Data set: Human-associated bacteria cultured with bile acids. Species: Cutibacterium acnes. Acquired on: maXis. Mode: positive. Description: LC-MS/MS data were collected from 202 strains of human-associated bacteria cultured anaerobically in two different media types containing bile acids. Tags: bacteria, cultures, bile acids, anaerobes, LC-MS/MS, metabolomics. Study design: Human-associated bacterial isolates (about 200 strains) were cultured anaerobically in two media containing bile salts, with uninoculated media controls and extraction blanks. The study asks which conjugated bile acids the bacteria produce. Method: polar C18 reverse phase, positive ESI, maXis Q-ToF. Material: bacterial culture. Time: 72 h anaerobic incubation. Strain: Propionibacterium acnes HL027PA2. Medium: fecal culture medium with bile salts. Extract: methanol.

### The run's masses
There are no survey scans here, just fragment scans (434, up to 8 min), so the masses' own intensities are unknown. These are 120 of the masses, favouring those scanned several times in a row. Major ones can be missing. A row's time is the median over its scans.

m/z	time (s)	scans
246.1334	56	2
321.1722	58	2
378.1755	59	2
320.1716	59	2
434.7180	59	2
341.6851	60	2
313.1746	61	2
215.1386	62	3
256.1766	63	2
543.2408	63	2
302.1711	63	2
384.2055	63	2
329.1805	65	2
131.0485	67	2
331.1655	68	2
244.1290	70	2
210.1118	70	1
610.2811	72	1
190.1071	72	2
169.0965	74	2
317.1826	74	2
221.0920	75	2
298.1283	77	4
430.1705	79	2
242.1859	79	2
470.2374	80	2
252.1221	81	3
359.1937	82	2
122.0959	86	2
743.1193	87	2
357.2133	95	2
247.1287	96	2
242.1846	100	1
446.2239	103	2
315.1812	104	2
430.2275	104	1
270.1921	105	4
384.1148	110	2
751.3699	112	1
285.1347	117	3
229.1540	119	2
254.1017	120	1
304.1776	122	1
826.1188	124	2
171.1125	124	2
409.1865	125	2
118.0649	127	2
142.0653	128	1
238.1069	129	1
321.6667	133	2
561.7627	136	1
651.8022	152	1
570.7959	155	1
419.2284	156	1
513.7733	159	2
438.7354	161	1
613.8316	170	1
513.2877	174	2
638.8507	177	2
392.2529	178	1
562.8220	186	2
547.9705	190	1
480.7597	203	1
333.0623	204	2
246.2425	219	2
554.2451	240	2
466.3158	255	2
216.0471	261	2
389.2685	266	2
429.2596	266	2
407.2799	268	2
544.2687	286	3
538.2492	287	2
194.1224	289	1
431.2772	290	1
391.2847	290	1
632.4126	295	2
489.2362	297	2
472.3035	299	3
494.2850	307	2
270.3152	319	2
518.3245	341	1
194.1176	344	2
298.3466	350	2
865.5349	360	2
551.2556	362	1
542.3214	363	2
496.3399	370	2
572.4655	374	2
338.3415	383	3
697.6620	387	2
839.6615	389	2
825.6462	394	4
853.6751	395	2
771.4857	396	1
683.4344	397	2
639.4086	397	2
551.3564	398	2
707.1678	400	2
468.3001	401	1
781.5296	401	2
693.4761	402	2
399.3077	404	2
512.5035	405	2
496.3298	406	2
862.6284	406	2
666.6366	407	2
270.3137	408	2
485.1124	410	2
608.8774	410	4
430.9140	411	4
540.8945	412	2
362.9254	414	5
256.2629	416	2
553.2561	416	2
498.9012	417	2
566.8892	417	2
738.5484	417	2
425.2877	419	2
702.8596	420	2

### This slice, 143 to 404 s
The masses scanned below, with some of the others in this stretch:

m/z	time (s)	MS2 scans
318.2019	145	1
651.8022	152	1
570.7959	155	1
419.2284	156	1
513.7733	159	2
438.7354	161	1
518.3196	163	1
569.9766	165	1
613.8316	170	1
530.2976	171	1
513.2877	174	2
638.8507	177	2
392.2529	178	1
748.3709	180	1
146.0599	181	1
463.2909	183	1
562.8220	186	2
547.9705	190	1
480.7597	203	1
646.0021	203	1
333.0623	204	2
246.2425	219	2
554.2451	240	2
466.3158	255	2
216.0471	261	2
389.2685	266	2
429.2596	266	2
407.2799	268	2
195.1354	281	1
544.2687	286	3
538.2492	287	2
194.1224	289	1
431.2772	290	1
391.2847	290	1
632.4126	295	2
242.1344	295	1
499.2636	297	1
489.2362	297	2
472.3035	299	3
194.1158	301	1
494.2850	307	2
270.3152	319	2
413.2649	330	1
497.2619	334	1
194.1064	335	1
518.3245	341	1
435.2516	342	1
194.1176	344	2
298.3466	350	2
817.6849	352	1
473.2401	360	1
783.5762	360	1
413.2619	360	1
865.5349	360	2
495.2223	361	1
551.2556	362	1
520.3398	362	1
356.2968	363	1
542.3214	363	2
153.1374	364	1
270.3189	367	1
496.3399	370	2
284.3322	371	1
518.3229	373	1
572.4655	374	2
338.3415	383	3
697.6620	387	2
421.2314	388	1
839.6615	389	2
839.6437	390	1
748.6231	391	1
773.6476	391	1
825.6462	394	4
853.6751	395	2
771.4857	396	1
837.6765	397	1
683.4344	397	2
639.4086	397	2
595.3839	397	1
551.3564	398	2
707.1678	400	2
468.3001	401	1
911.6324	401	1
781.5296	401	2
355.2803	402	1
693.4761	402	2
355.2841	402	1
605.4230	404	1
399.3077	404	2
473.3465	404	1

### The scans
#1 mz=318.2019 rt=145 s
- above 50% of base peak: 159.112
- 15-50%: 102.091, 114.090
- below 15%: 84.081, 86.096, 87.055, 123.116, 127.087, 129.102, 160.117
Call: C14H28N3O5+; most likely C14H27N3O5 as [M+H]+. No structure assigned. Likely class: Carboxylic acids and derivatives.
Assigned peaks: 159.112 C7H15N2O2+ | 129.102 C6H13N2O+ | 127.087 C6H11N2O+ | 123.116 C9H15+ | 114.090 C6H12NO+ | 102.091 C5H12NO+ | 87.055 C3H7N2O+ | 86.096 C5H12N+ | 84.081 C5H10N+
Structure candidates for C14H27N3O5 [M+H]+, most likely first: Ser-Val-Leu, CC(C)CC(NC(=O)C(NC(=O)C(N)CO)C(C)C)C(=O)O, p=0.13 | Ser-Val-Ile, CCC(C)C(NC(=O)C(NC(=O)C(N)CO)C(C)C)C(=O)O, p=0.07 | other, p=0.80

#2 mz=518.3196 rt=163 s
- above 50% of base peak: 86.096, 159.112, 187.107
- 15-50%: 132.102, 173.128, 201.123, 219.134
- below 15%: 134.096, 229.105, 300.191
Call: C23H44N5O8+; most likely C23H43N5O8 as [M+H]+. No structure assigned.
Assigned peaks: 300.191 C14H26N3O4+ | 219.134 C9H19N2O4+ | 201.123 C9H17N2O3+ | 187.107 C8H15N2O3+ | 173.128 C8H17N2O2+ | 159.112 C7H15N2O2+ | 134.096 C9H12N+ | 132.102 C6H14NO2+ | 86.096 C5H12N+

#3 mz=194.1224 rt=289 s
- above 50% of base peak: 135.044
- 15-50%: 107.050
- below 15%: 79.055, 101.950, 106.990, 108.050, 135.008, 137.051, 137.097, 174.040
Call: Not annotated.

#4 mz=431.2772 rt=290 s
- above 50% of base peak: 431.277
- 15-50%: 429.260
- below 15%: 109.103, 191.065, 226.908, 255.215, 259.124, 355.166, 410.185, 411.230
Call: The ion is C24H40NaO5+.

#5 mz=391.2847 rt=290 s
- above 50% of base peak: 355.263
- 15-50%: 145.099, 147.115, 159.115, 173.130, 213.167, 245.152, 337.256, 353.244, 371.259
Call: The ion is C24H39O4+.

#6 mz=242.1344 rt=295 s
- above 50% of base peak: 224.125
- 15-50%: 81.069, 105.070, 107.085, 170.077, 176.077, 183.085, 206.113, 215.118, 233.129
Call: Mass differences fit 2 H2O to 206.113.

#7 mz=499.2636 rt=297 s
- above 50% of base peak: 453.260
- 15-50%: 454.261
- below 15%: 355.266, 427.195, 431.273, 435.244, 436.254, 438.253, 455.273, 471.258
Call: Best ion formula, uncertain: C27H40NaO7+. This scan alone may not settle the call.
Assigned peaks: 455.273 C26H40NaO5+ | 453.260 C26H38NaO5+

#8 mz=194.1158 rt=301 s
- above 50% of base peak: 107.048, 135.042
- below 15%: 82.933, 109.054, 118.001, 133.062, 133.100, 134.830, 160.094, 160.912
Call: The ion is C11H16NO2+. This scan alone may not settle the call. Some main peaks are unassigned, so the spectrum may be mixed.

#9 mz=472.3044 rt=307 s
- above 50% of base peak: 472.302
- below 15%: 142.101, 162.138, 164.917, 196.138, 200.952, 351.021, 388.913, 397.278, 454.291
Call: The ion is C26H43NNaO5+. This scan alone may not settle the call.

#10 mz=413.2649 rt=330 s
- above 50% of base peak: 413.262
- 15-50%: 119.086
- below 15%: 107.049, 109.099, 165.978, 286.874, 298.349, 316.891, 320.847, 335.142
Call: Best ion formula, uncertain: C24H38NaO4+. This scan alone may not settle the call.

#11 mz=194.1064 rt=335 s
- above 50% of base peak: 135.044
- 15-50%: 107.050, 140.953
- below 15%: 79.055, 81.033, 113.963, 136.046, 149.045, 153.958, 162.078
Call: No annotation.

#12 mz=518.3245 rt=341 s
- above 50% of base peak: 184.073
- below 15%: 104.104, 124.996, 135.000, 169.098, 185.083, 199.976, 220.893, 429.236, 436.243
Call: Likely the lipid LPC 18:3 (C26H48NO7P, [M+H]+).
Assigned peaks: 436.243 C20H39NO7P+ | 429.236 C22H38O6P+ | 184.073 C5H15NO4P+ | 169.098 C6H18O3P+

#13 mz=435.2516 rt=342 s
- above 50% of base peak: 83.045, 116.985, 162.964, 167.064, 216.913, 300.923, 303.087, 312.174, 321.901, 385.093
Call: Best ion formula, uncertain: C21H40O7P+. This ion alone may not settle the call. Some main peaks are unassigned, so the spectrum may be mixed.

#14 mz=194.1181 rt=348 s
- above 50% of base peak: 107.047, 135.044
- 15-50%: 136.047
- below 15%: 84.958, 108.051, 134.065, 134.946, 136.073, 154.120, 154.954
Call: Best ion formula, uncertain: C11H16NO2+. This scan alone may not settle the call. Some main peaks are unassigned, so the spectrum may be mixed.

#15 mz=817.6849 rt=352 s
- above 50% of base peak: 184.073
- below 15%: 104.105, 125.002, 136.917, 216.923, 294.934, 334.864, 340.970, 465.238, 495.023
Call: Tentatively the lipid PC O-38:2 (C46H90NO7P, [M+NH4]+). This scan alone may not settle the call.
Assigned peaks: 184.073 C5H15NO4P+

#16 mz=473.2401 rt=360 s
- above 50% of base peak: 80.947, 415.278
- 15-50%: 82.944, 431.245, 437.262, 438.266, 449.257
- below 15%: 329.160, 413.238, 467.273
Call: Mass differences fit HCl to 437.262.

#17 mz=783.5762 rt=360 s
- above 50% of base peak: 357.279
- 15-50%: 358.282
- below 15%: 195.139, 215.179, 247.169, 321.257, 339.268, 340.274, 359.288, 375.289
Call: Tentatively CC(CCC(=O)O)C1CCC2C3C(O)CC4CC(OC(=O)CCC(C)C5CCC6C7C(O)CC8CC(O)CCC8(C)C7CC(O)C56C)CCC4(C)C3CCC12C or a related isomer (C48H78O8, [M+H]+).
Assigned peaks: 357.279 C24H37O2+ | 339.268 C24H35O+
Structure candidates for C48H78O8 [M+H]+, most likely first: CC(CCC(=O)O)C1CCC2C3C(O)CC4CC(OC(=O)CCC(C)C5CCC6C7C(O)CC8CC(O)CCC8(C)C7CC(O)C56C)CCC4(C)C3CCC12C, p=0.38 | CC(CCC(=O)OC1CCC2(C)C(C1)CC(O)C1C2CC(O)C2(C)C(C(C)CCC(=O)O)CCC12)C1CCC2C3CCC4CC(O)CCC4(C)C3CC(O)C12C, p=0.10 | CC(CCC(=O)OC1CCC2(C)C(C1)CC(O)C1C2CC(O)C2(C)C(C(C)CCC(=O)O)CCC12)C1CCC2C3C(O)CC4CC(O)CCC4(C)C3CCC12C, p=0.07 | other, p=0.45

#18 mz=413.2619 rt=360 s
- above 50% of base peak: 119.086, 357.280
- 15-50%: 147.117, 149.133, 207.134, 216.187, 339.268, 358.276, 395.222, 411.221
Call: Low-mass fragments fit 149.133 C11H17+, 147.117 C11H15+, 119.086 C9H11+.

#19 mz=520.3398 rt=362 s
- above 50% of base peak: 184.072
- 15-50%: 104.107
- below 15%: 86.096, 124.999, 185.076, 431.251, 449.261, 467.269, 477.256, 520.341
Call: [M+H]+ of LPC 18:2, C26H50NO7P (rule-based lipid annotation). Double-bond position and branching are not determined.
Assigned peaks: 520.341 precursor | 449.261 C22H42O7P+ | 431.251 C22H40O6P+ | 184.072 C5H15NO4P+ | 124.999 C2H6O4P+ | 104.107 C5H14NO+ | 86.096 C5H12N+

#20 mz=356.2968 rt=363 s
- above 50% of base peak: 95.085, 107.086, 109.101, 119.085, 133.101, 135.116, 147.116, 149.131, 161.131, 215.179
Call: Best ion formula, uncertain: C24H38NO+. This scan alone may not settle the call.
Assigned peaks: 215.179 C16H23+ | 161.131 C12H17+ | 149.131 C11H17+ | 147.116 C11H15+ | 135.116 C10H15+ | 133.101 C10H13+ | 119.085 C9H11+ | 109.101 C8H13+ | 107.086 C8H11+ | 95.085 C7H11+

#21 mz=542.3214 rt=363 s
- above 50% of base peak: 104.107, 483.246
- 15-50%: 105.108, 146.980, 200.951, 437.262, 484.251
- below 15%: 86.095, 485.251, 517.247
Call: Comes out with scan 19, and together they fit one molecule, C26H50NO7P, as [M+H]+ there and [M+Na]+ here. Tentatively the lipid LPC 18:2 (C26H50NO7P, [M+Na]+).
Assigned peaks: 483.246 C23H41NaO7P+ | 104.107 C5H14NO+ | 86.095 C5H12N+

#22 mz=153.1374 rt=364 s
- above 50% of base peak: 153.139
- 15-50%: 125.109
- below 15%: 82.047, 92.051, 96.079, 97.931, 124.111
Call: The ion is C9H17N2+. This scan alone may not settle the call.

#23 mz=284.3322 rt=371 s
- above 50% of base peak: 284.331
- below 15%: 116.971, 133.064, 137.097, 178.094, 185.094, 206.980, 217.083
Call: Best ion formula, uncertain: C19H42N+. This scan alone may not settle the call.

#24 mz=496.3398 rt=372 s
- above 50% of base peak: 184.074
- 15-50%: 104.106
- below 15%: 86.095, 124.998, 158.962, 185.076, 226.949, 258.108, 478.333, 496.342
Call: Level 3: C24H50NO7P | [M+H]+ | LPC 16:0 or isomer. Branching and the place of the chain on the backbone are not determined. (lysophosphatidylcholine).
Assigned peaks: 496.342 precursor | 258.108 C8H21NO6P+ | 124.998 C2H6O4P+ | 104.106 C5H14NO+ | 86.095 C5H12N+

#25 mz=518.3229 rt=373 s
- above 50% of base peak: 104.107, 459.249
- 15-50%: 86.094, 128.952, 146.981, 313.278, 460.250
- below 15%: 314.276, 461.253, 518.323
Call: Elutes with scan 24, and together they fit one molecule, C24H50NO7P, as [M+H]+ there and [M+Na]+ here. Likely the lipid LPC 16:0 (C24H50NO7P, [M+Na]+). This scan alone may not settle the call.
Assigned peaks: 518.323 precursor | 459.249 C21H41NaO7P+ | 146.981 C2H5NaO4P+ | 104.107 C5H14NO+

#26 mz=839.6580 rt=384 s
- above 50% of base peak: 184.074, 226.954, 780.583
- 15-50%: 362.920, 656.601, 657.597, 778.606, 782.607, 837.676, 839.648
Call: Best ion formula, uncertain: C46H93N2NaO7P+. This scan alone may not settle the call.
Assigned peaks: 782.607 C43H86NNaO7P+ | 780.583 C43H84NNaO7P+ | 778.606 C44H86NNaO6P+

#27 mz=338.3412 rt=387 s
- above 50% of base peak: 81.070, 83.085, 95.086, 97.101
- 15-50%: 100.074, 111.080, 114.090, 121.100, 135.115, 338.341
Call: C22H44NO+; most likely C22H43NO as [M+H]+. No structure assigned. Likely class: Fatty Acyls.
Assigned peaks: 338.341 precursor | 135.115 C10H15+ | 121.100 C9H13+ | 114.090 C6H12NO+ | 111.080 C7H11O+ | 100.074 C5H10NO+ | 97.101 C7H13+ | 95.086 C7H11+ | 83.085 C6H11+ | 81.070 C6H9+

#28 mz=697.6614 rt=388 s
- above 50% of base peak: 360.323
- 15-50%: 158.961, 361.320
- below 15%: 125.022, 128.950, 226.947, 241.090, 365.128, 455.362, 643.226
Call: Appears at about the same time as scan 27, and together they fit one molecule, C22H43NO, as [M+H]+ there and [2M+Na]+ here. That would make the ion C44H86N2NaO2+.

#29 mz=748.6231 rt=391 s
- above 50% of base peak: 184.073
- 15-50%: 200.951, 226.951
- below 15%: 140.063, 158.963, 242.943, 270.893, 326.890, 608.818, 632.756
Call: Lipid: PC O-34:0 (C42H86NO7P, [M+H]+).
Assigned peaks: 184.073 C5H15NO4P+

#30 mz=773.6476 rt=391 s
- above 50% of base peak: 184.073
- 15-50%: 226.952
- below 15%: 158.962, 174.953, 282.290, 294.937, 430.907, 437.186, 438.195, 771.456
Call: Likely the lipid SM 39:1;O2 (C44H89N2O6P, [M+H]+). This scan alone may not settle the call.
Assigned peaks: 184.073 C5H15NO4P+

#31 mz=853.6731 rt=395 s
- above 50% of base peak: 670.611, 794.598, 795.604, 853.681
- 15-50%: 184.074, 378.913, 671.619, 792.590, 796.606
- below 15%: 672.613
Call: Likely the lipid SM 42:1;O3 (C47H95N2O7P, [M+Na]+).
Assigned peaks: 853.681 precursor | 794.598 C44H86NNaO7P+

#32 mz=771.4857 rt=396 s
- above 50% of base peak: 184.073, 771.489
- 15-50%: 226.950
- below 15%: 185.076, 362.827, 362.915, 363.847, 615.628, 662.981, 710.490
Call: Tentatively the lipid PS 34:5 (C40H68NO10P, [M+NH4]+). This scan alone may not settle the call.
Assigned peaks: 771.489 precursor | 184.073 C5H15NO4P+

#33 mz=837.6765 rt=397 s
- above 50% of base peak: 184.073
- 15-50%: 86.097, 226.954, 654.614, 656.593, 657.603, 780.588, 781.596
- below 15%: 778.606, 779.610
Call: Best ion formula, uncertain: C47H95N2NaO6P+. This scan alone may not settle the call.
Assigned peaks: 778.606 C44H86NNaO6P+ | 656.593 C41H79NNaO3+ | 86.097 C5H12N+

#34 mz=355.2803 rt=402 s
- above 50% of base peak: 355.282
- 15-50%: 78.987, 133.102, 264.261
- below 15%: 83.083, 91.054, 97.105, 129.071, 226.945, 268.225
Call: Low-mass fragments fit 91.054 C7H7+. Commonly read as 91.054 (benzyl or tropylium), though other structures fit.

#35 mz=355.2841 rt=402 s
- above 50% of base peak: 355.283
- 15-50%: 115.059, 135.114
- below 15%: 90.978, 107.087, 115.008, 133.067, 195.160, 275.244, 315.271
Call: Best ion formula, uncertain: C21H39O4+. Some main peaks are unassigned, so the spectrum may be mixed.

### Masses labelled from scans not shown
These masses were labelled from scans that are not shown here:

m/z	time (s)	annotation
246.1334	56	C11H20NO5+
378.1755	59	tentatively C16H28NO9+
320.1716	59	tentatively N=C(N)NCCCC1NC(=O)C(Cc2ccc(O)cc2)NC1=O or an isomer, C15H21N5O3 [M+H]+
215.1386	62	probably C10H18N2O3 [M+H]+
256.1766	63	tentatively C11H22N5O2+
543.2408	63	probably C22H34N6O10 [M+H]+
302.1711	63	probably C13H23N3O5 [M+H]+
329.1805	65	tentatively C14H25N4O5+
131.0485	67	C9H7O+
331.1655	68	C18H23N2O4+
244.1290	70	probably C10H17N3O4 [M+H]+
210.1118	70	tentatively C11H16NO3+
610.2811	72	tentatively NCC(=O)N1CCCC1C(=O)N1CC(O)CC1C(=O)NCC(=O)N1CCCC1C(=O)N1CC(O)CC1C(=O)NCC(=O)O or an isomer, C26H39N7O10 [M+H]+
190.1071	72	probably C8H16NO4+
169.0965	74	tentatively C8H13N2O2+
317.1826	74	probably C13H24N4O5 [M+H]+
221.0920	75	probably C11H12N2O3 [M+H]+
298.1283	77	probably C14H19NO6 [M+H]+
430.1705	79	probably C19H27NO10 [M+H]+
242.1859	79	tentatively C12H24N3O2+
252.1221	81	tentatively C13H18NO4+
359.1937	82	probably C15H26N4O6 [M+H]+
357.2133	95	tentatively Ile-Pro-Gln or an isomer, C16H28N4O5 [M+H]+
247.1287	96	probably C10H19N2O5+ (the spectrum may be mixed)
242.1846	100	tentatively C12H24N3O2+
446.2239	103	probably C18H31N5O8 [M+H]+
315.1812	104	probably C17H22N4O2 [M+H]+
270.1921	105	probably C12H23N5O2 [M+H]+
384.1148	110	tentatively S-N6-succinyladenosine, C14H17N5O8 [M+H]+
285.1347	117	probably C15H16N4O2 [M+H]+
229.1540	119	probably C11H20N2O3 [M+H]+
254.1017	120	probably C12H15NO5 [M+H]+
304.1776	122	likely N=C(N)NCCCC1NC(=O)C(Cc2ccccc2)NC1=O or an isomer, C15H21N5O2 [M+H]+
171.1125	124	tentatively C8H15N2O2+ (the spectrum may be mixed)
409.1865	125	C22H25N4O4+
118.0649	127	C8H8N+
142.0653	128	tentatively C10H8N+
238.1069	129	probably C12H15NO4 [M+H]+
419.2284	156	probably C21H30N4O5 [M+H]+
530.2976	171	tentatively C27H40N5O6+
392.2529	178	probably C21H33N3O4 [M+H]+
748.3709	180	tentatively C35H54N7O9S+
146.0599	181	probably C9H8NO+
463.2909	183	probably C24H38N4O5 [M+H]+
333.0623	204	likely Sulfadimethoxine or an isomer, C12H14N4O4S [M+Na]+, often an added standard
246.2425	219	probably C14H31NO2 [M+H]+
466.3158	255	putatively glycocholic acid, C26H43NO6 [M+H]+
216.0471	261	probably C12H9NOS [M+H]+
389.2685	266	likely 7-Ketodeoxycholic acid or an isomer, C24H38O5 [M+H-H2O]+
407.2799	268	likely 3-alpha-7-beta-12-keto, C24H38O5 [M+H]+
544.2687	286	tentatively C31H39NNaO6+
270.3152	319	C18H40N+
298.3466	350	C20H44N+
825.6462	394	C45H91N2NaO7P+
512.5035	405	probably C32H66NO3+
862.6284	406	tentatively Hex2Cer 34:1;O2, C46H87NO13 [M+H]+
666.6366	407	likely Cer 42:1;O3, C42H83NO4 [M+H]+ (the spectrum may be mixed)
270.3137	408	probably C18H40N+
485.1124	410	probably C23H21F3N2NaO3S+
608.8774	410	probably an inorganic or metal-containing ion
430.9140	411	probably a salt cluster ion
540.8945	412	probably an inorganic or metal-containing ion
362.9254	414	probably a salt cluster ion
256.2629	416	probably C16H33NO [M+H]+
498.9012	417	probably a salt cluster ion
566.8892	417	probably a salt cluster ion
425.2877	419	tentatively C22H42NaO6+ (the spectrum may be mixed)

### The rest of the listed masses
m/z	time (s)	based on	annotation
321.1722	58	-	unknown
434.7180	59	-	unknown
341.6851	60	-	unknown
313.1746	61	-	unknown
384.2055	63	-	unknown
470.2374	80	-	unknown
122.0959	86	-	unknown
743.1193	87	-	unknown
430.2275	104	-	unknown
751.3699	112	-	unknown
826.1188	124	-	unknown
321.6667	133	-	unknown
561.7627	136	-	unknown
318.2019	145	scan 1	probably C14H27N3O5 [M+H]+
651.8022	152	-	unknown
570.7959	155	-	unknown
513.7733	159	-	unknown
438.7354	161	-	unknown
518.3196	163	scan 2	probably C23H43N5O8 [M+H]+
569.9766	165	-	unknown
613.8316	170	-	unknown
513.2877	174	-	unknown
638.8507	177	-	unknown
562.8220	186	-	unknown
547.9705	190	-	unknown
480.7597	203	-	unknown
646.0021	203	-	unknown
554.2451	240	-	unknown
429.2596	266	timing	probably [M+Na]+ of the molecule that gives 407.2799 (likely 3-alpha-7-beta-12-keto)
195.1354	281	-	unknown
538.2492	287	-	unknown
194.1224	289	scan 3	unknown
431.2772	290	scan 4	probably C24H40NaO5+
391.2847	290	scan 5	probably C24H39O4+
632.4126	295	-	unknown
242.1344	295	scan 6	unknown
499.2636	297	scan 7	tentatively C27H40NaO7+
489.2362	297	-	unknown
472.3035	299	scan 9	probably C26H43NNaO5+
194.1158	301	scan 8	probably C11H16NO2+ (the spectrum may be mixed)
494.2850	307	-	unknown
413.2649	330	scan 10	tentatively C24H38NaO4+
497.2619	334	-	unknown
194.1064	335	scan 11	unknown
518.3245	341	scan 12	likely LPC 18:3, C26H48NO7P [M+H]+
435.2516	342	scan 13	tentatively C21H40O7P+ (the spectrum may be mixed)
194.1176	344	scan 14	tentatively C11H16NO2+ (the spectrum may be mixed)
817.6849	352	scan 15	tentatively PC O-38:2, C46H90NO7P [M+NH4]+
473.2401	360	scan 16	unknown
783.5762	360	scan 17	tentatively CC(CCC(=O)O)C1CCC2C3C(O)CC4CC(OC(=O)CCC(C)C5CCC6C7C(O)CC8CC(O)CCC8(C)C7CC(O)C56C)CCC4(C)C3CCC12C or an isomer, C48H78O8 [M+H]+
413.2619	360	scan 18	unknown
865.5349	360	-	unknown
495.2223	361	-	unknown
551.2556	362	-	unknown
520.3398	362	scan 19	LPC 18:2, C26H50NO7P [M+H]+
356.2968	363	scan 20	tentatively C24H38NO+
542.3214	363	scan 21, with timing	probably [M+Na]+ of the molecule that gives 520.3398 (LPC 18:2)
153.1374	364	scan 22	probably C9H17N2+
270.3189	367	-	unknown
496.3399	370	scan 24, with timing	probably [M+H]+ of the molecule that gives 518.3229 (likely LPC 16:0)
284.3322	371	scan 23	tentatively C19H42N+
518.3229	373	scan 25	likely LPC 16:0, C24H50NO7P [M+Na]+
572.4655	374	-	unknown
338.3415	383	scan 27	probably C22H43NO [M+H]+
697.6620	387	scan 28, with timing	probably [2M+Na]+ of the molecule that gives 338.3415 (C22H43NO)
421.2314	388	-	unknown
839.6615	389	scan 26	tentatively C46H93N2NaO7P+
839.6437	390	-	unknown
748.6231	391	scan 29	PC O-34:0, C42H86NO7P [M+H]+
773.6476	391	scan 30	likely SM 39:1;O2, C44H89N2O6P [M+H]+
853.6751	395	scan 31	likely SM 42:1;O3, C47H95N2O7P [M+Na]+
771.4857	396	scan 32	tentatively PS 34:5, C40H68NO10P [M+NH4]+
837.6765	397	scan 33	tentatively C47H95N2NaO6P+
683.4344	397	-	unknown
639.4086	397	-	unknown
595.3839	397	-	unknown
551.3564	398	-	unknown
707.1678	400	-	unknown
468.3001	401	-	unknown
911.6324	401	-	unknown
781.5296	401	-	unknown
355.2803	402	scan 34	unknown
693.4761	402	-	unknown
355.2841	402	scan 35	tentatively C21H39O4+ (the spectrum may be mixed)
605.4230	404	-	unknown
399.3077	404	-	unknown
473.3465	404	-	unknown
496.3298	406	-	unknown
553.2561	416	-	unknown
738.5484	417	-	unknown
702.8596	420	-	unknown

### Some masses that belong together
- At 268 s, 2 masses probably come from one molecule, likely 3-alpha-7-beta-12-keto (C24H38O5): 407.2799 [M+H]+ and 429.2596 [M+Na]+.
- At 362 s, 2 masses probably come from one molecule, LPC 18:2 (C26H50NO7P): 520.3398 [M+H]+ and 542.3214 [M+Na]+.
- At 373 s, 2 masses probably come from one molecule, likely LPC 16:0 (C24H50NO7P): 518.3229 [M+Na]+ and 496.3399 [M+H]+.
- At 383 s, 2 masses probably come from one molecule, C22H43NO: 338.3415 [M+H]+ and 697.6620 [2M+Na]+.